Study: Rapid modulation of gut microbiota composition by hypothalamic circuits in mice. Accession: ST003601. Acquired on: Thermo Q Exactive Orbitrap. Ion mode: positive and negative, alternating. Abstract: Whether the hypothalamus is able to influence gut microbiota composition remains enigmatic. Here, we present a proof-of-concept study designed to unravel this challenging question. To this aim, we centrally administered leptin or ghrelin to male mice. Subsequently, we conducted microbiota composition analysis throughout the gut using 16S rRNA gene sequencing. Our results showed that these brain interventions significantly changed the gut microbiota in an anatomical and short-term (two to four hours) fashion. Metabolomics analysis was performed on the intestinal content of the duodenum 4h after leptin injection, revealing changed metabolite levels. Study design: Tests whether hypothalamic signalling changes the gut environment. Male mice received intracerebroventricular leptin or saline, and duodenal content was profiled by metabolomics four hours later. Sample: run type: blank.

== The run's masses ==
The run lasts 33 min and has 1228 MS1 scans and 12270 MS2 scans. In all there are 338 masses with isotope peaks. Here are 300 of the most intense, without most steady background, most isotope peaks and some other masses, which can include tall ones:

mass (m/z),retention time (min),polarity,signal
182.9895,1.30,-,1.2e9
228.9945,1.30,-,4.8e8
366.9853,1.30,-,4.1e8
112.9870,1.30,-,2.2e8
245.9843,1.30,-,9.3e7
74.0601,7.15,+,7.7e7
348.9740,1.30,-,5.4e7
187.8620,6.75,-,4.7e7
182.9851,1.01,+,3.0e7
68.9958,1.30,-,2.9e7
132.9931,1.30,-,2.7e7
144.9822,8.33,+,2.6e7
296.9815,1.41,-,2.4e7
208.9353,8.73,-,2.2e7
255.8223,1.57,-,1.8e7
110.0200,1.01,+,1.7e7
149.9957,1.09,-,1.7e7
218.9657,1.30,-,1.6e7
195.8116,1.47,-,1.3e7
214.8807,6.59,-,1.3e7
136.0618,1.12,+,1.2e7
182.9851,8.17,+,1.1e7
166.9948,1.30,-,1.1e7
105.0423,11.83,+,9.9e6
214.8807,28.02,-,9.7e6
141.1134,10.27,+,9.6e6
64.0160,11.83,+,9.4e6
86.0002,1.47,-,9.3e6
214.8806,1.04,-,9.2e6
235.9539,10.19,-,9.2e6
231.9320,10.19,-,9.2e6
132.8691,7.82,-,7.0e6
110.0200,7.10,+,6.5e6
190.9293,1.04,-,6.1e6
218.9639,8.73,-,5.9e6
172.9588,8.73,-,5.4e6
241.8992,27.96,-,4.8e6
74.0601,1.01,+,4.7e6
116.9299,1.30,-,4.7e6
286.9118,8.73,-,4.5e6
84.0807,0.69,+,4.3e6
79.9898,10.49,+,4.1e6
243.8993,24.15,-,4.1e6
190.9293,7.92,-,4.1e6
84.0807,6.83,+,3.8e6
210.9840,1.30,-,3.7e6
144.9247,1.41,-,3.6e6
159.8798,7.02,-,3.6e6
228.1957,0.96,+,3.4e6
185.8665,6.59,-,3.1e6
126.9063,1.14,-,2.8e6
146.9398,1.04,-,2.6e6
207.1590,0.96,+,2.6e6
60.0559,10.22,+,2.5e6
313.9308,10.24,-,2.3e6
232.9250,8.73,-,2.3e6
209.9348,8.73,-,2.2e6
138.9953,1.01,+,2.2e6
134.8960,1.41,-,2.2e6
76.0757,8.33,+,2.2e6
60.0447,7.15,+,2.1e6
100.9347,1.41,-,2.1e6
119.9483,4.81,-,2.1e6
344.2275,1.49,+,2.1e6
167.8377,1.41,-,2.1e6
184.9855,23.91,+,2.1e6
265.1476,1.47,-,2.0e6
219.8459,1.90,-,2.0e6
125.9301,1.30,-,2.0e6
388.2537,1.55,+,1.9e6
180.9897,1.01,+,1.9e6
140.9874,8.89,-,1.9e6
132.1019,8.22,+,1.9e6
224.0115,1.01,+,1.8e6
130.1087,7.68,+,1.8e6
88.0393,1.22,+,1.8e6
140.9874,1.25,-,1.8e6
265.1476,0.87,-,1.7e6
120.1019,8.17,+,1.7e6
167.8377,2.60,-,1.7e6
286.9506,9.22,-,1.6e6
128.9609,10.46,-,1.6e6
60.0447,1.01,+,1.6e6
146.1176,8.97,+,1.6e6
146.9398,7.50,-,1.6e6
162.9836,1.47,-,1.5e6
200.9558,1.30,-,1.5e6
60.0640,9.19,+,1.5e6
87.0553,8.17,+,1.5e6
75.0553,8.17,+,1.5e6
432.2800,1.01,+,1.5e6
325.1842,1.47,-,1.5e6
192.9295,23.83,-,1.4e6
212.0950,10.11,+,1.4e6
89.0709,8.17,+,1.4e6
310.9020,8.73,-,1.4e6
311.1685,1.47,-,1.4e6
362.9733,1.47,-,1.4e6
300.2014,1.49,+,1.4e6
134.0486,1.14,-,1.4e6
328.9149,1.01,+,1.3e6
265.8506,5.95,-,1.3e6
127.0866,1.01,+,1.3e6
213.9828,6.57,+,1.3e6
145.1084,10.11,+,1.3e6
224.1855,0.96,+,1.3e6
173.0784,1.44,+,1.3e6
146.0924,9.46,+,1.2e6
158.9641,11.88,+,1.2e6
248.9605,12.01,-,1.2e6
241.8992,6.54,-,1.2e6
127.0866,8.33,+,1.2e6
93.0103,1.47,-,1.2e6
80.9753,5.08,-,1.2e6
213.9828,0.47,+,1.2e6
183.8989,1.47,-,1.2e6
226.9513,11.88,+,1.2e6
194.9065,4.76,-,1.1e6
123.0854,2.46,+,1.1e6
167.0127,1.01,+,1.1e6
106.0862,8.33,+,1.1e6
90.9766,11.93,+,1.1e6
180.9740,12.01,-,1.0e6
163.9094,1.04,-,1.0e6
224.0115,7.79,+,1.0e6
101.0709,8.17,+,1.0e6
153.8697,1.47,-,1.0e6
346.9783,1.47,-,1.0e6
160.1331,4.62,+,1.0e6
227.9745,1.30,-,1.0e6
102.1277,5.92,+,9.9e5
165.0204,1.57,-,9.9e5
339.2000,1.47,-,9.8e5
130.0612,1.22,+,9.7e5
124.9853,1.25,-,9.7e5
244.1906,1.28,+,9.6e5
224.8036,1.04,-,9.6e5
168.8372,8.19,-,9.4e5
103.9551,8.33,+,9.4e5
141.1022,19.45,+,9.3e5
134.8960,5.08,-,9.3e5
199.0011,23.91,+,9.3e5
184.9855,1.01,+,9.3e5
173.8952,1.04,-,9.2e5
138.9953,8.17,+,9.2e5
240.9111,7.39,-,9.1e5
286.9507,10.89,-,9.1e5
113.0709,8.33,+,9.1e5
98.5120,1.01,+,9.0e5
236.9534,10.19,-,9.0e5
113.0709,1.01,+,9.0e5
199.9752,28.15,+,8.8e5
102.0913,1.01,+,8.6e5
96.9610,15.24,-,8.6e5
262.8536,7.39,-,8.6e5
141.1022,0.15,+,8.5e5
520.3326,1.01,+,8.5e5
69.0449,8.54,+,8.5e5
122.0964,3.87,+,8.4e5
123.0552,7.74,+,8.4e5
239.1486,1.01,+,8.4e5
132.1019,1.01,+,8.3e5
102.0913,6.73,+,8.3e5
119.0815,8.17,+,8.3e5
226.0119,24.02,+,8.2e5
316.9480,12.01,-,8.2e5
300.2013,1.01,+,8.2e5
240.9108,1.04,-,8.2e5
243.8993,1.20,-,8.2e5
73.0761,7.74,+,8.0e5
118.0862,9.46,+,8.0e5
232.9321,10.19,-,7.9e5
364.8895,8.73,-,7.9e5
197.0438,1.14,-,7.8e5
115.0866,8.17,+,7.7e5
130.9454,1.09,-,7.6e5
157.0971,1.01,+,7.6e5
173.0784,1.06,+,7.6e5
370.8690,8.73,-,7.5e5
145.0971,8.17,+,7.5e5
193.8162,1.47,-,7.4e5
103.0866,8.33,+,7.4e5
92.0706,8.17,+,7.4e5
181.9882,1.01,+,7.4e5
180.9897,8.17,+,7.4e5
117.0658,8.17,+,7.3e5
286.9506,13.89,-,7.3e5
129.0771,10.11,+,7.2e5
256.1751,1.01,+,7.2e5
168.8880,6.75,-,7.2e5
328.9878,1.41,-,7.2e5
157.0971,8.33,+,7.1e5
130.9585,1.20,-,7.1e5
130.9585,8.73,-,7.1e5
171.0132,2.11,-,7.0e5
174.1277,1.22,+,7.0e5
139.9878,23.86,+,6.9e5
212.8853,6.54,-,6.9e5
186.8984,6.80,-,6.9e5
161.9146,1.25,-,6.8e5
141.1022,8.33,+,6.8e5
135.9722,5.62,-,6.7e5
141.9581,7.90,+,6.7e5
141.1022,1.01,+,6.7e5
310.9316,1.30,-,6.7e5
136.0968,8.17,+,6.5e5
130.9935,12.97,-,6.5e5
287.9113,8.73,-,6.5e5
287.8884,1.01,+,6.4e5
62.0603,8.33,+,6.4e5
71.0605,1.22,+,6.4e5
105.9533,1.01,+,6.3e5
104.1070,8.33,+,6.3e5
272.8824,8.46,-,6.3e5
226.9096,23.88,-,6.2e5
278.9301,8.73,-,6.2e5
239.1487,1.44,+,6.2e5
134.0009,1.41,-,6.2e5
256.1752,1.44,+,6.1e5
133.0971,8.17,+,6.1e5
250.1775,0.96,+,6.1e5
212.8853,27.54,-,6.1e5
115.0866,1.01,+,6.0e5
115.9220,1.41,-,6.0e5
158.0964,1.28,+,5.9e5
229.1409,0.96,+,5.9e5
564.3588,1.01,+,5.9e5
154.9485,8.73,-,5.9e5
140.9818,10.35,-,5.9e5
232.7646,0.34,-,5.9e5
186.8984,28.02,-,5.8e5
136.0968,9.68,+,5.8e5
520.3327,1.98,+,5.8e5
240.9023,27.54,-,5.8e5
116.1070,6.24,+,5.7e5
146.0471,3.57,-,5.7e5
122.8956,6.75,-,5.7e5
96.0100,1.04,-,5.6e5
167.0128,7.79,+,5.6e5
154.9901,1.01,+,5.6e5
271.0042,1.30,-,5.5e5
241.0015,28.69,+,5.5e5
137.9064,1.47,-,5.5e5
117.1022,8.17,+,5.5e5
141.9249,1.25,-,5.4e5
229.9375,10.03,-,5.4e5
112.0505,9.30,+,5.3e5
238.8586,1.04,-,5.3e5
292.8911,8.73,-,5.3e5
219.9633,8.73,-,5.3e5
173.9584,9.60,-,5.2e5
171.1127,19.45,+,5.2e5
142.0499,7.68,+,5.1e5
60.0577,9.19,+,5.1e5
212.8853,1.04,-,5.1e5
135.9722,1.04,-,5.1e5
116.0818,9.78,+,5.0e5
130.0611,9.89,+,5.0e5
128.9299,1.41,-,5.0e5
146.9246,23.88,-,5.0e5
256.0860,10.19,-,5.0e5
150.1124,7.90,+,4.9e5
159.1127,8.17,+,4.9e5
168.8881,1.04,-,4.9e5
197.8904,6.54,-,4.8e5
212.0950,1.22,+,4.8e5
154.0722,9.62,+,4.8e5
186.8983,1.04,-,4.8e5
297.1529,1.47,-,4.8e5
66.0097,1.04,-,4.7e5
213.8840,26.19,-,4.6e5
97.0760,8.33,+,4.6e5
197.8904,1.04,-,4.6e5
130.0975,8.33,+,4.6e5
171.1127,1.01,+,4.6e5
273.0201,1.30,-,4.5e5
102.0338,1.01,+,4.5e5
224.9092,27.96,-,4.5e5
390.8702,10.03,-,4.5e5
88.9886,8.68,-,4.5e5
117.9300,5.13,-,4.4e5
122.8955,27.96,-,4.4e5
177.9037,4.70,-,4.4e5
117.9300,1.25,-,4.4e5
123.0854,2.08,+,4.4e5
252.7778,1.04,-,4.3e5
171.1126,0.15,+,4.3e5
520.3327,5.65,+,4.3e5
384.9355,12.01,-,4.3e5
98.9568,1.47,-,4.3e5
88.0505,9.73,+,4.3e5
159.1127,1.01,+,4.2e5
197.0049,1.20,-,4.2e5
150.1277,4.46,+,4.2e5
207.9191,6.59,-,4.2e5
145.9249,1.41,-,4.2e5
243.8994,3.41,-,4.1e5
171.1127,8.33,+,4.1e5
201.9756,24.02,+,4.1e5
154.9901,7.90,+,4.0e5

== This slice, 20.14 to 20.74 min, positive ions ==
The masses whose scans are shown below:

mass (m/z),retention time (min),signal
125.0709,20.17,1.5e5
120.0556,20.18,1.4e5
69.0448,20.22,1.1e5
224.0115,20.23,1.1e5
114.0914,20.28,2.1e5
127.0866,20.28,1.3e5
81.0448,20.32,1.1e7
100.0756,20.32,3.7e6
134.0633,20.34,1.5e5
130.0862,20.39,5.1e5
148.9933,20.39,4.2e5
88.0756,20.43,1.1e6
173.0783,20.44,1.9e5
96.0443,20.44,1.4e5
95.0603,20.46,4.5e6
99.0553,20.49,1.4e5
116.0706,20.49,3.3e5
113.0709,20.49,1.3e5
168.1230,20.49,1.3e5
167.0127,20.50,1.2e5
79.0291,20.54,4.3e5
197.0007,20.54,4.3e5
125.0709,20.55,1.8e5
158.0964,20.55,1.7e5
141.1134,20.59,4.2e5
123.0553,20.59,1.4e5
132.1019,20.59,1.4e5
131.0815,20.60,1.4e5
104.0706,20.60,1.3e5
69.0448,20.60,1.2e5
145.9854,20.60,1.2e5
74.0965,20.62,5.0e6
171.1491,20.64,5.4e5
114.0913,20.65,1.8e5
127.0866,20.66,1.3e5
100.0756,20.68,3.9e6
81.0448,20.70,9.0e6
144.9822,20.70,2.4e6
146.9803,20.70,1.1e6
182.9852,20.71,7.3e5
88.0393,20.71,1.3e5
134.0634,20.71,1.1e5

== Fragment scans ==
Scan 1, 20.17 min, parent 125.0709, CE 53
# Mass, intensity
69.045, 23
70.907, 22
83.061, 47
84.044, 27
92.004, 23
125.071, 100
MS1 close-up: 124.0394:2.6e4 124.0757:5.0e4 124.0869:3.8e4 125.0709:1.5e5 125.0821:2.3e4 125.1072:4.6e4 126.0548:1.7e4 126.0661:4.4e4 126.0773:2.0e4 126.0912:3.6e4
Composition C6H9N2O+; not identified further.
Annotated peaks: 125.071: precursor; 84.044: C4H6NO+ loss of C2H3N; 83.061: C4H7N2+ loss of C2H2O; 69.045: C3H5N2+ loss of C3H4O

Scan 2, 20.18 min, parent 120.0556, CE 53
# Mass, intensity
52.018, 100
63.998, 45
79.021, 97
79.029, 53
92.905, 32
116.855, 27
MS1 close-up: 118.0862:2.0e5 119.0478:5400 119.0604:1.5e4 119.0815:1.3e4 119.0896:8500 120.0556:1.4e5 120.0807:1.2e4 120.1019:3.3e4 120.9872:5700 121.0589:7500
Composition C6H6N3+; not identified further. This ion alone may not settle the call. Much of the strong signal is not assigned to this ion.

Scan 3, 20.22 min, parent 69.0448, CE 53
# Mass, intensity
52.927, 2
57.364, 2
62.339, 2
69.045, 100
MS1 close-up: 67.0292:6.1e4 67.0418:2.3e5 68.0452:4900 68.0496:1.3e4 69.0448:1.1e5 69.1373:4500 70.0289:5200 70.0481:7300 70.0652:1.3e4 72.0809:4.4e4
Best ion formula, uncertain: C3H5N2+. May be an in-source fragment.

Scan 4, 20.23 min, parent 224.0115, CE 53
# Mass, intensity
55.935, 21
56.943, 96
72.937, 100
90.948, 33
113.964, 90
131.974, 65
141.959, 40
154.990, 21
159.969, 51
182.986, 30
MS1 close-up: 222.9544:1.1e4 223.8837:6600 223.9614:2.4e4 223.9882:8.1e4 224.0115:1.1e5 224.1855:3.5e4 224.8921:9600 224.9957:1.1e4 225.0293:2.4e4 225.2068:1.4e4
Likely inorganic or metal-containing ion. The spectrum may be mixed.

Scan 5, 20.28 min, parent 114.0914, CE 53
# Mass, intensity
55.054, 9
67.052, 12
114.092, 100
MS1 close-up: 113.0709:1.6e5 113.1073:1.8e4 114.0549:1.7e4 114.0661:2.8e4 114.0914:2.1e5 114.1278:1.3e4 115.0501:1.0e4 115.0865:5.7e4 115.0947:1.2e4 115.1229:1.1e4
Best ion formula, uncertain: C6H12NO+. This scan alone may not settle the call.

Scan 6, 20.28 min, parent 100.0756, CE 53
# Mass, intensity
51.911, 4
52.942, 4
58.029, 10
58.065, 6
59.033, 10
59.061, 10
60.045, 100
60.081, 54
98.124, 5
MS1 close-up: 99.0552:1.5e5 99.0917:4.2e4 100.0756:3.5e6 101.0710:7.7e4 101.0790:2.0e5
Composition C5H10NO+; not identified further.
Annotated peaks: 60.045: C2H6NO+ loss of C3H4; 58.065: C3H8N+ loss of C2H2O; 58.029: C2H4NO+ loss of C3H6

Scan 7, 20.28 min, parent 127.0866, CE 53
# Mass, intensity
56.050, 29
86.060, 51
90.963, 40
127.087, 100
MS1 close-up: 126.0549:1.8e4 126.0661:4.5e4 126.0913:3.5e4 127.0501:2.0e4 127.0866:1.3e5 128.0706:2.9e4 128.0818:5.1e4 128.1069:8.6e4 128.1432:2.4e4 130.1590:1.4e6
Composition C6H11N2O+; not identified further.
Annotated peaks: 127.087: precursor; 86.060: C4H8NO+ loss of C2H3N; 56.050: C3H6N+ loss of C3H5NO

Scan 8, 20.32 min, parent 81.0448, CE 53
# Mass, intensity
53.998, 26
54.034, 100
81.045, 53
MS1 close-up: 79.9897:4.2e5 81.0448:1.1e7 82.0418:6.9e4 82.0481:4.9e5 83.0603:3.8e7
Composition C4H5N2+; not identified further.
Annotated peaks: 81.045: precursor; 54.034: C3H4N+ loss of HCN
Ranked candidates for C4H4N2 [M+H]+: 0.25 Pyrimidine, c1cncnc1; 0.11 Pyrazine, c1cnccn1; 0.05 Pyridazine, c1ccnnc1; 0.59 none of these

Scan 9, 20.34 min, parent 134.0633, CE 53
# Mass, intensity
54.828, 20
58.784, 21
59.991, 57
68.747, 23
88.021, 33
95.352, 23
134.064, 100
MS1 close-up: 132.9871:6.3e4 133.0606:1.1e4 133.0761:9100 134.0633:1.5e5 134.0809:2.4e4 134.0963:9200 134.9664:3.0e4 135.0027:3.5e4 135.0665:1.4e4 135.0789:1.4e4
Likely formula C5H11NOS ([M+H]+, ion C5H12NOS+).
Annotated peaks: 134.064: precursor; 88.021: C3H6NS+ loss of C2H6O; 59.991: CH2NS+ loss of C4H10O

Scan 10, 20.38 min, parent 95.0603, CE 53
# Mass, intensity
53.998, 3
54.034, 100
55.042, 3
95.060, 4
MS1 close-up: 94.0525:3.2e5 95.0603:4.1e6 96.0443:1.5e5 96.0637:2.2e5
Composition C5H7N2+; not identified further.
Annotated peaks: 95.060: precursor; 54.034: C3H4N+ loss of C2H3N

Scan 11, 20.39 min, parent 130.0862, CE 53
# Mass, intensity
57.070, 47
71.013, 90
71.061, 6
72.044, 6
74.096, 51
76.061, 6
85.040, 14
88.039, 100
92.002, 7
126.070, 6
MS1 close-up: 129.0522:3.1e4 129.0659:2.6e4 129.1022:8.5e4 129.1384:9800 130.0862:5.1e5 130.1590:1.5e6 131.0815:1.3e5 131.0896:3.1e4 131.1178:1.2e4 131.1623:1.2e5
Likely formula C6H11NO2 ([M+H]+, ion C6H12NO2+).
Annotated peaks: 88.039: C3H6NO2+ loss of C3H6; 74.096: C4H12N+ loss of C2O2; 72.044: C3H6NO+ loss of C3H6O; 71.013: C3H3O2+ loss of C3H9N; 57.070: C4H9+ loss of C2H3NO2
Ranked candidates for C6H11NO2 [M+H]+: 0.09 CC(C)NC(=O)C=CO (in silico); 0.03 3-propoxyprop-2-enamide, CCCOC=CC(N)=O; 0.03 3-hydroxy-N-propylprop-2-enamide, CCCNC(=O)C=CO; 0.85 none of these

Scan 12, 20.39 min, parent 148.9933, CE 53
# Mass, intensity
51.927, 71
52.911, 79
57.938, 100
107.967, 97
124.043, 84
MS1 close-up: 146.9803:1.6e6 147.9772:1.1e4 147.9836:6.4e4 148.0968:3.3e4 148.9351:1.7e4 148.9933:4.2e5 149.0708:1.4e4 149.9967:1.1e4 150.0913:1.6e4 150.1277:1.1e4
Likely inorganic or metal-containing ion.

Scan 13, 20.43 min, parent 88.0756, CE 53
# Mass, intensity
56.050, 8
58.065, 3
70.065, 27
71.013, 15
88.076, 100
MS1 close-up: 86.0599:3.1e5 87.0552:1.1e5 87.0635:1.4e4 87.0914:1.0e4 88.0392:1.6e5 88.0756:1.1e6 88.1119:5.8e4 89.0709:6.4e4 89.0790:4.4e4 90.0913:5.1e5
Likely formula C4H9NO ([M+H]+, ion C4H10NO+).
Annotated peaks: 88.076: precursor; 70.065: C4H8N+ loss of H2O; 58.065: C3H8N+ loss of CH2O; 56.050: C3H6N+ loss of CH4O
Ranked candidates for C4H9NO [M+H]+: 0.29 2-(1-Aziridinyl)ethanol, OCCN1CC1; 0.09 Morpholine, C1COCCN1; 0.08 N-butan-2-ylidenehydroxylamine, CCC(C)=NO; 0.08 butanal oxime, CCCC=NO; 0.46 none of these

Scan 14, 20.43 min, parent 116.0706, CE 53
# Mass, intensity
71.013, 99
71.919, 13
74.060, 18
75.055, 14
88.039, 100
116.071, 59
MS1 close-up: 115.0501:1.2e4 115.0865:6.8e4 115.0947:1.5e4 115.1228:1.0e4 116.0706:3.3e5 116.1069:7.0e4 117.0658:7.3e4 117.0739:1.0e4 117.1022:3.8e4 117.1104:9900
Likely formula C5H9NO2 ([M+H]+, ion C5H10NO2+).
Annotated peaks: 116.071: precursor; 88.039: C3H6NO2+ loss of C2H4; 74.060: C3H8NO+ loss of C2H2O; 71.013: C3H3O2+ loss of C2H7N
Ranked candidates for C5H9NO2 [M+H]+: 0.11 3-ethoxyprop-2-enamide, CCOC=CC(N)=O; 0.89 none of these

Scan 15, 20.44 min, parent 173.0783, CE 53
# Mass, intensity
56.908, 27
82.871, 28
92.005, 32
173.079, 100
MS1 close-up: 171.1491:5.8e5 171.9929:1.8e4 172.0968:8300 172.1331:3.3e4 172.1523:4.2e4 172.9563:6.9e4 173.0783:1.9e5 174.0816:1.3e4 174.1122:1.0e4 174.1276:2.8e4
Best ion formula, uncertain: C6H14NaO4+. This ion alone may not settle the call.

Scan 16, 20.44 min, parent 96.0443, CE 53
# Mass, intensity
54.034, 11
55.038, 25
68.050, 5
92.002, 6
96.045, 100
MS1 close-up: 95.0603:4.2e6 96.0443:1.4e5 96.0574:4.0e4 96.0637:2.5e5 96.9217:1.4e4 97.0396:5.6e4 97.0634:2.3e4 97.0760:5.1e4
Composition C5H6NO+; not identified further. The spectrum may be mixed.

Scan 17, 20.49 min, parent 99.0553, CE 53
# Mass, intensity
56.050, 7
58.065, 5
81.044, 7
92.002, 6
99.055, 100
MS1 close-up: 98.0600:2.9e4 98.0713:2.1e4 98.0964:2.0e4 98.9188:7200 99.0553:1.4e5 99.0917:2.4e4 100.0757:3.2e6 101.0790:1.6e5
Likely formula C4H6N2O ([M+H]+, ion C4H7N2O+).
Annotated peaks: 99.055: precursor; 81.044: C4H5N2+ loss of H2O; 56.050: C3H6N+ loss of HNCO

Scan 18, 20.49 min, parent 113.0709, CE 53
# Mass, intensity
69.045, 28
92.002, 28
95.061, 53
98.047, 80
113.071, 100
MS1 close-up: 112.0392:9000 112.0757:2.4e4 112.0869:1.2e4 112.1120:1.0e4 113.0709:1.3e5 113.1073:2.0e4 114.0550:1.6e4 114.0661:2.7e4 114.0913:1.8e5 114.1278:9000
Composition C5H9N2O+; not identified further.
Annotated peaks: 113.071: precursor; 95.061: C5H7N2+ loss of H2O; 69.045: C3H5N2+ loss of C2H4O

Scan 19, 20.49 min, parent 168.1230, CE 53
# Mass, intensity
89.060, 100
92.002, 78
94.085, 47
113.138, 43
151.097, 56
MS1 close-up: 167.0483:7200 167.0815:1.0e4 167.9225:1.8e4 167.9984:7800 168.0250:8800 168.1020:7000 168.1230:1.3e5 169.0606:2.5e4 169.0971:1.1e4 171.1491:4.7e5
Composition C6H18NO4+; not identified further. Much of the strong signal is not assigned to this ion.

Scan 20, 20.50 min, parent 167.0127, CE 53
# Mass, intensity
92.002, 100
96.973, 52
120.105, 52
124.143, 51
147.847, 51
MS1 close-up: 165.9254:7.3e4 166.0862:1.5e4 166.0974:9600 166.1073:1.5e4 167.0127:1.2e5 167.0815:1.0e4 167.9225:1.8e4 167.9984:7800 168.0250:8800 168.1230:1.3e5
Likely inorganic or metal-containing ion. This scan alone may not settle the call.

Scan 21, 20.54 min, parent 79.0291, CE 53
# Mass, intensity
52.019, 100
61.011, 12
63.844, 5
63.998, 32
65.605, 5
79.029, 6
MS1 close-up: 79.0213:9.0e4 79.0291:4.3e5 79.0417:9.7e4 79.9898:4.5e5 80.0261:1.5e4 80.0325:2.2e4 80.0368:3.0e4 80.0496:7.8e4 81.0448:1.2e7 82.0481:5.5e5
Likely formula C4H2N2 ([M+H]+, ion C4H3N2+).
Annotated peaks: 79.029: precursor; 52.019: C3H2N+ loss of HCN
Ranked candidates for C4H2N2 [M+H]+: 0.23 fumaronitrile, N#CC=CC#N; 0.77 none of these

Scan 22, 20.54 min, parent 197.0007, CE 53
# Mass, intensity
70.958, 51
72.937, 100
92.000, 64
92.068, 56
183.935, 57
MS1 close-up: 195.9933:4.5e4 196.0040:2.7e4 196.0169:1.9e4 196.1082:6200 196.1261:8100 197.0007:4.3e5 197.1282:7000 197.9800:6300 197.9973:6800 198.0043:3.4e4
Likely inorganic or metal-containing ion.

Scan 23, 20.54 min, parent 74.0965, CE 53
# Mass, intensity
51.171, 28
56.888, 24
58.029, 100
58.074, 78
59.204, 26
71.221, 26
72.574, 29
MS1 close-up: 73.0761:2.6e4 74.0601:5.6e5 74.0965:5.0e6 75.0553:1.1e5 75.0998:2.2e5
Best ion formula, uncertain: C4H12N+. Much of the strong signal is not assigned to this ion.

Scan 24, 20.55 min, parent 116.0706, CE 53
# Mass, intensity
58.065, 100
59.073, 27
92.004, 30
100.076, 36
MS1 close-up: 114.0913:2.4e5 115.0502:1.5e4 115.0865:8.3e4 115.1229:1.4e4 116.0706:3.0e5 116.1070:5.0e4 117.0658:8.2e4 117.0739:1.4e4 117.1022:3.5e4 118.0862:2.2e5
Composition C5H10NO2+; not identified further.
Annotated peaks: 58.065: C3H8N+ loss of C2H2O2
Ranked candidates for C5H10NO2 [M]+: 0.08 C[N+](C)(C)C(=O)C=O (in silico); 0.03 C[N+](C)(C)C1OC1=O (in silico); 0.89 none of these

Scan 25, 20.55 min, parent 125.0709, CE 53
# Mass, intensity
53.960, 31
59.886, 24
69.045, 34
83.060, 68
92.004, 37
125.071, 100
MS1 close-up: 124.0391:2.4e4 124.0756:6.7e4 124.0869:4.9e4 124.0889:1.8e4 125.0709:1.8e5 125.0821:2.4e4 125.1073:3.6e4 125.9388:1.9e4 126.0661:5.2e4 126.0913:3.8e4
Best ion formula, uncertain: C6H9N2O+.
Annotated peaks: 125.071: precursor; 83.060: C4H7N2+ loss of C2H2O; 69.045: C3H5N2+ loss of C3H4O

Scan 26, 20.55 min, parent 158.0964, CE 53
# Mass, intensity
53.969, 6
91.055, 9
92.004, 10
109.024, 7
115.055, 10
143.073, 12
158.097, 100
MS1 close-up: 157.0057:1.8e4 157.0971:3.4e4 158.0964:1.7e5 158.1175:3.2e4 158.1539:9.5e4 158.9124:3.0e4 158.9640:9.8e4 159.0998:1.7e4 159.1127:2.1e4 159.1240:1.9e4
Likely formula C11H11N ([M+H]+, ion C11H12N+).
Annotated peaks: 158.097: precursor; 143.073: C10H9N+•; 115.055: C9H7+ loss of C2H5N; 91.055: C7H7+ loss of C4H5N
Ranked candidates for C11H11N [M+H]+: 0.11 2,6-Dimethylquinoline, Cc1ccc2nc(C)ccc2c1; 0.08 2,4-dimethylquinoline, Cc1cc(C)c2ccccc2n1; 0.06 2,7-dimethylquinoline, Cc1ccc2ccc(C)nc2c1; 0.05 2,8-dimethylquinoline, Cc1ccc2cccc(C)c2n1; 0.70 none of these

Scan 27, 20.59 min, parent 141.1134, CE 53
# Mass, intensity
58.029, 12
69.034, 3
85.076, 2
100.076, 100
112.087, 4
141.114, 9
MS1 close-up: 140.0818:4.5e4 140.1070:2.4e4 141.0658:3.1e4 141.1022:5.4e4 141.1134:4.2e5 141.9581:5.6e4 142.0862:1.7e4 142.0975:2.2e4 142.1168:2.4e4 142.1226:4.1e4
Composition C6H13N4+; not identified further.

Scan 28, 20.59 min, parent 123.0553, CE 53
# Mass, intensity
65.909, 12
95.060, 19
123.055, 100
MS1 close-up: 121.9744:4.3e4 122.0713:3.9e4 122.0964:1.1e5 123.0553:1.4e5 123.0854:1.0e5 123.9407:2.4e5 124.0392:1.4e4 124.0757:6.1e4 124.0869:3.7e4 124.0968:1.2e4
Composition C6H7N2O+; not identified further. This scan alone may not settle the call.
Annotated peaks: 123.055: precursor; 95.060: C5H7N2+ loss of CO
Ranked candidates: 0.23 Isonicotinamide, NC(=O)c1ccncc1 as [M+H]+; 0.03 gaboxadol, Oc1noc2c1CCNC2 as [M+H-H2O]+; 0.74 none of these

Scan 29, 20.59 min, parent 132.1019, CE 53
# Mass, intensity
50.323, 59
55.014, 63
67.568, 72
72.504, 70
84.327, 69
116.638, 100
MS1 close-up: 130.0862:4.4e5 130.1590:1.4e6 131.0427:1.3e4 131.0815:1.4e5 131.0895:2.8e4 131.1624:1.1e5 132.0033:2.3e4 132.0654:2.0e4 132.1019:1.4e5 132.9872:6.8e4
Composition C6H14NO2+; not identified further. This scan alone may not settle the call. Much of the strong signal is not assigned to this ion.

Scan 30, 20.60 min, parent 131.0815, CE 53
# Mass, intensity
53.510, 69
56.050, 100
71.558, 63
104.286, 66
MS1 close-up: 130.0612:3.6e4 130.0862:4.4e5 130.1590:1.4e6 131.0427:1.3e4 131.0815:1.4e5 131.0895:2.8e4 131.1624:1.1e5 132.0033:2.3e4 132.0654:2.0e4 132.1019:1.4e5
Composition C5H11N2O2+; not identified further. This ion alone may not settle the call. The spectrum may be mixed.

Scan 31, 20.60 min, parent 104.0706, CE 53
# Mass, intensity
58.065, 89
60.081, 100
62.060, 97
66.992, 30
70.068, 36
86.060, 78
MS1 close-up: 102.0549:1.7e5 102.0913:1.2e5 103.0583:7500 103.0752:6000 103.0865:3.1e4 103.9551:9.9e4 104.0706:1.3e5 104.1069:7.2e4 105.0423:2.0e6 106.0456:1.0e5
Likely formula C4H9NO2 ([M+H]+, ion C4H10NO2+). This scan alone may not settle the call. The spectrum may be mixed.
Annotated peaks: 86.060: C4H8NO+ loss of H2O; 62.060: C2H8NO+ loss of C2H2O; 60.081: C3H10N+ loss of CO2; 58.065: C3H8N+ loss of CH2O2

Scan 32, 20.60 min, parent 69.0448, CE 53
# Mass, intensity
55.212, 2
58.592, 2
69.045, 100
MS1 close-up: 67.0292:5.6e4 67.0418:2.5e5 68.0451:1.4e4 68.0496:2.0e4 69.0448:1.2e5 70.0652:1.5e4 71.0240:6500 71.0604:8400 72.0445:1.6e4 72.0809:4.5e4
Best ion formula, uncertain: C3H5N2+. May be an in-source fragment.

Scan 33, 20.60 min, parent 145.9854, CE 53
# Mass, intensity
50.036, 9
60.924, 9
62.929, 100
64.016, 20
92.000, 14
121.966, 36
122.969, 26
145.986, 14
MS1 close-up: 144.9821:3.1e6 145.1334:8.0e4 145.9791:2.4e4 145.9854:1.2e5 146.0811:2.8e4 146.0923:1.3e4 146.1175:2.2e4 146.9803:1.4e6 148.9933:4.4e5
Likely inorganic or metal-containing ion.

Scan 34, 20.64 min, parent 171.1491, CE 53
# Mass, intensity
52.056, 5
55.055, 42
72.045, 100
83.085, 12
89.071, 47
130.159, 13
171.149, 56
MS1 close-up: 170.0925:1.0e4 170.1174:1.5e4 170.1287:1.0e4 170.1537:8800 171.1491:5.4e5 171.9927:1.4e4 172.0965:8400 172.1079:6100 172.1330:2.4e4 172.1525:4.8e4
Likely formula C9H18N2O ([M+H]+, ion C9H19N2O+).
Annotated peaks: 171.149: precursor; 89.071: C3H9N2O+ loss of C6H10; 83.085: C6H11+ loss of C3H8N2O; 72.045: C3H6NO+ loss of C6H13N; 55.055: C4H7+
Ranked candidates for C9H18N2O [M+H]+: 0.44 3-Cyclohexyl-1,1-dimethylurea, CN(C)C(=O)NC1CCCCC1; 0.56 none of these

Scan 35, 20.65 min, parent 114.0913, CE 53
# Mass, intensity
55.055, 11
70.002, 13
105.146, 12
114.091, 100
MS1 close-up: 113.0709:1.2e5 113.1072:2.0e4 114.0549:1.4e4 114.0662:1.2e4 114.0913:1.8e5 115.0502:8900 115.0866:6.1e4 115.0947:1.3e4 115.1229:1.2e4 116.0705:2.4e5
Best ion formula, uncertain: C6H12NO+.

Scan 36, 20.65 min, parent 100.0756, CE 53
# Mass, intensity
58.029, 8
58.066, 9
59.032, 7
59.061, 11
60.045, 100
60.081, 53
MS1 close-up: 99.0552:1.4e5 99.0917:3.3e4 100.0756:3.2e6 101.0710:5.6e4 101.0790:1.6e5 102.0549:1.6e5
Composition C5H10NO+; not identified further.
Annotated peaks: 60.045: C2H6NO+ loss of C3H4; 58.066: C3H8N+ loss of C2H2O; 58.029: C2H4NO+ loss of C3H6

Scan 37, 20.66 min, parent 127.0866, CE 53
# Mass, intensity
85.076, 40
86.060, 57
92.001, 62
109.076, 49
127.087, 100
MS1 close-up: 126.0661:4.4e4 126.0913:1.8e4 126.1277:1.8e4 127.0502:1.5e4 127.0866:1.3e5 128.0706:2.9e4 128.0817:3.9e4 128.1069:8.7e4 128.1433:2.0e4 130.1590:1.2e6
Composition C6H11N2O+; not identified further.
Annotated peaks: 127.087: precursor; 109.076: C6H9N2+ loss of H2O; 86.060: C4H8NO+ loss of C2H3N; 85.076: C4H9N2+ loss of C2H2O

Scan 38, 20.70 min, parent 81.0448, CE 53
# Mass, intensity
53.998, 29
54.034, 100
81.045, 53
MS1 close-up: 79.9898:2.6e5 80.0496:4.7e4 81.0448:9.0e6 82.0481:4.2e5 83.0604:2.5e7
Likely formula C4H4N2 ([M+H]+, ion C4H5N2+).
Annotated peaks: 81.045: precursor; 54.034: C3H4N+ loss of HCN
Ranked candidates for C4H4N2 [M+H]+: 0.15 Pyridazine, c1ccnnc1; 0.15 Pyrimidine, c1cncnc1; 0.15 Pyrazine, c1cnccn1; 0.04 Succinonitrile, N#CCCC#N; 0.51 none of these

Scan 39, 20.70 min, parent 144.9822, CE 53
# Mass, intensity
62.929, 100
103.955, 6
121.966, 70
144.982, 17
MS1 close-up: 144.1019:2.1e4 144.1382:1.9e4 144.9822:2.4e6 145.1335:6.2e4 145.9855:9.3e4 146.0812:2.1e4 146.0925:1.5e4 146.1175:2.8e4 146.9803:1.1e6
Likely inorganic or metal-containing ion.

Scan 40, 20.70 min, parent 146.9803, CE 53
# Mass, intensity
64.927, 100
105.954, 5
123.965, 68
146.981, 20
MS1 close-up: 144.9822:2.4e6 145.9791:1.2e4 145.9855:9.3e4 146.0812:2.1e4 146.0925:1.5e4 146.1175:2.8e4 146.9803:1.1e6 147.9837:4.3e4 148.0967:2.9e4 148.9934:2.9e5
Likely inorganic or metal-containing ion.

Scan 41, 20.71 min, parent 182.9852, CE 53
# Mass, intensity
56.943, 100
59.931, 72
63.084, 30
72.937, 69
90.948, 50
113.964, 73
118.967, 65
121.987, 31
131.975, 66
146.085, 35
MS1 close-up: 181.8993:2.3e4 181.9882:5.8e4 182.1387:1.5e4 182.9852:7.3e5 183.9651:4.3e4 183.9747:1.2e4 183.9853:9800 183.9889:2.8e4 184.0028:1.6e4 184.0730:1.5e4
Likely inorganic or metal-containing ion.

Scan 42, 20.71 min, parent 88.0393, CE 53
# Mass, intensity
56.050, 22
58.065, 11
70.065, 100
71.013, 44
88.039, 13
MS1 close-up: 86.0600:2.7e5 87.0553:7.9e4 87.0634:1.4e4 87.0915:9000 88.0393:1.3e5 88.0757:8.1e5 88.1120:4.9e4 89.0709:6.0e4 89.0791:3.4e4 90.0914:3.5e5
Composition C3H6NO2+; not identified further. The spectrum may be mixed.

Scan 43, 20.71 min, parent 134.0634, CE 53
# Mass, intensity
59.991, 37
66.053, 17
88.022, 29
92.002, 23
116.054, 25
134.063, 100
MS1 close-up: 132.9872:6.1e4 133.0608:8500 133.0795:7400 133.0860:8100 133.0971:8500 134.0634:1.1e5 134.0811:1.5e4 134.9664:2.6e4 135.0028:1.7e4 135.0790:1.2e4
Likely formula C5H11NOS ([M+H]+, ion C5H12NOS+).
Annotated peaks: 134.063: precursor; 116.054: C5H10NS+ loss of H2O; 88.022: C3H6NS+ loss of C2H6O; 59.991: CH2NS+ loss of C4H10O
Ranked candidates for C5H11NOS [M+H]+: 0.18 O-ethyl N-ethylcarbamothioate, CCNC(=S)OCC; 0.09 3-hydroxy-2-methylbutanethioamide, CC(O)C(C)C(N)=S; 0.05 3-hydroxy-3-methylbutanethioamide, CC(C)(O)CC(N)=S; 0.68 none of these

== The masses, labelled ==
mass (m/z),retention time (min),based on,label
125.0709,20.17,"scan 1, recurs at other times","C6H9N2O+ (perhaps background, or a peak's tail)"
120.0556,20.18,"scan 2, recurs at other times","probably C6H6N3+ (the spectrum may be mixed) (perhaps background, or a peak's tail)"
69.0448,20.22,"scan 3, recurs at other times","tentatively C3H5N2+ (perhaps background, or a peak's tail)"
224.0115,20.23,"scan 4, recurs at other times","probably an inorganic or metal-containing ion (perhaps background, or a peak's tail)"
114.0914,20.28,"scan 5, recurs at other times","tentatively C6H12NO+ (perhaps background, or a peak's tail)"
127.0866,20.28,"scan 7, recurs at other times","C6H11N2O+ (perhaps background, or a peak's tail)"
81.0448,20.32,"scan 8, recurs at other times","C4H5N2+ (perhaps background, or a peak's tail)"
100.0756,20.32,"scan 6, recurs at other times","C5H10NO+ (perhaps background, or a peak's tail)"
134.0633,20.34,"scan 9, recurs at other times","probably C5H11NOS [M+H]+ (perhaps background, or a peak's tail)"
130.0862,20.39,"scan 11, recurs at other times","probably C6H11NO2 [M+H]+ (perhaps background, or a peak's tail)"
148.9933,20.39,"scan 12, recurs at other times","probably an inorganic or metal-containing ion (perhaps background, or a peak's tail)"
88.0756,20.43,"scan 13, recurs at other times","probably C4H9NO [M+H]+ (perhaps background, or a peak's tail)"
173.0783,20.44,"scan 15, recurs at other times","tentatively C6H14NaO4+ (perhaps background, or a peak's tail)"
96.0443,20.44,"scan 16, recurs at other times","probably C5H6NO+ (the spectrum may be mixed) (perhaps background, or a peak's tail)"
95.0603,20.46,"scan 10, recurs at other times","C5H7N2+ (perhaps background, or a peak's tail)"
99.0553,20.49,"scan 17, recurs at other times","probably C4H6N2O [M+H]+ (perhaps background, or a peak's tail)"
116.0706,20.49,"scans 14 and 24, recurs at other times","probably C5H9NO2 [M+H]+ (perhaps background, or a peak's tail)"
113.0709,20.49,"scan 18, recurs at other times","C5H9N2O+ (perhaps background, or a peak's tail)"
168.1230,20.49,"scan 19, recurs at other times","probably C6H18NO4+ (the spectrum may be mixed) (perhaps background, or a peak's tail)"
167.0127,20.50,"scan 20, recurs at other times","probably an inorganic or metal-containing ion (perhaps background, or a peak's tail)"
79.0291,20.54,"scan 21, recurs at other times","probably C4H2N2 [M+H]+ (perhaps background, or a peak's tail)"
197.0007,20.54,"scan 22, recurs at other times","probably an inorganic or metal-containing ion (perhaps background, or a peak's tail)"
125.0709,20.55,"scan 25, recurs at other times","tentatively C6H9N2O+ (perhaps background, or a peak's tail)"
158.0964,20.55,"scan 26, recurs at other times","probably C11H11N [M+H]+ (perhaps background, or a peak's tail)"
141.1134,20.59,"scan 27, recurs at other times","probably C6H13N4+ (perhaps background, or a peak's tail)"
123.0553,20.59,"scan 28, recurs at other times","probably C6H7N2O+ (perhaps background, or a peak's tail)"
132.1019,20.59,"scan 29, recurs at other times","probably C6H14NO2+ (the spectrum may be mixed) (perhaps background, or a peak's tail)"
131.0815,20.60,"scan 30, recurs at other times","probably C5H11N2O2+ (the spectrum may be mixed) (perhaps background, or a peak's tail)"
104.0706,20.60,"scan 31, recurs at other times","probably C4H9NO2 [M+H]+ (the spectrum may be mixed) (perhaps background, or a peak's tail)"
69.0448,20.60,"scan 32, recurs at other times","tentatively C3H5N2+ (perhaps background, or a peak's tail)"
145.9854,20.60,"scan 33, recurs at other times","probably an inorganic or metal-containing ion (perhaps background, or a peak's tail)"
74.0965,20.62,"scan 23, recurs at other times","tentatively C4H12N+ (the spectrum may be mixed) (perhaps background, or a peak's tail)"
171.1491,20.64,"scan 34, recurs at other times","probably C9H18N2O [M+H]+ (perhaps background, or a peak's tail)"
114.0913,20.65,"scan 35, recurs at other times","tentatively C6H12NO+ (perhaps background, or a peak's tail)"
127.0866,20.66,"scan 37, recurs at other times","C6H11N2O+ (perhaps background, or a peak's tail)"
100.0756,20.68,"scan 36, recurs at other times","C5H10NO+ (perhaps background, or a peak's tail)"
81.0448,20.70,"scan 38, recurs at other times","probably C4H4N2 [M+H]+ (perhaps background, or a peak's tail)"
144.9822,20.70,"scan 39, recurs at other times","probably an inorganic or metal-containing ion (perhaps background, or a peak's tail)"
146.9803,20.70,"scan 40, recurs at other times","probably an inorganic or metal-containing ion (perhaps background, or a peak's tail)"
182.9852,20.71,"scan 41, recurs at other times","probably an inorganic or metal-containing ion (perhaps background, or a peak's tail)"
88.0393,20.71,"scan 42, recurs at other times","probably C3H6NO2+ (the spectrum may be mixed) (perhaps background, or a peak's tail)"
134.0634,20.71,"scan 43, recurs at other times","probably C5H11NOS [M+H]+ (perhaps background, or a peak's tail)"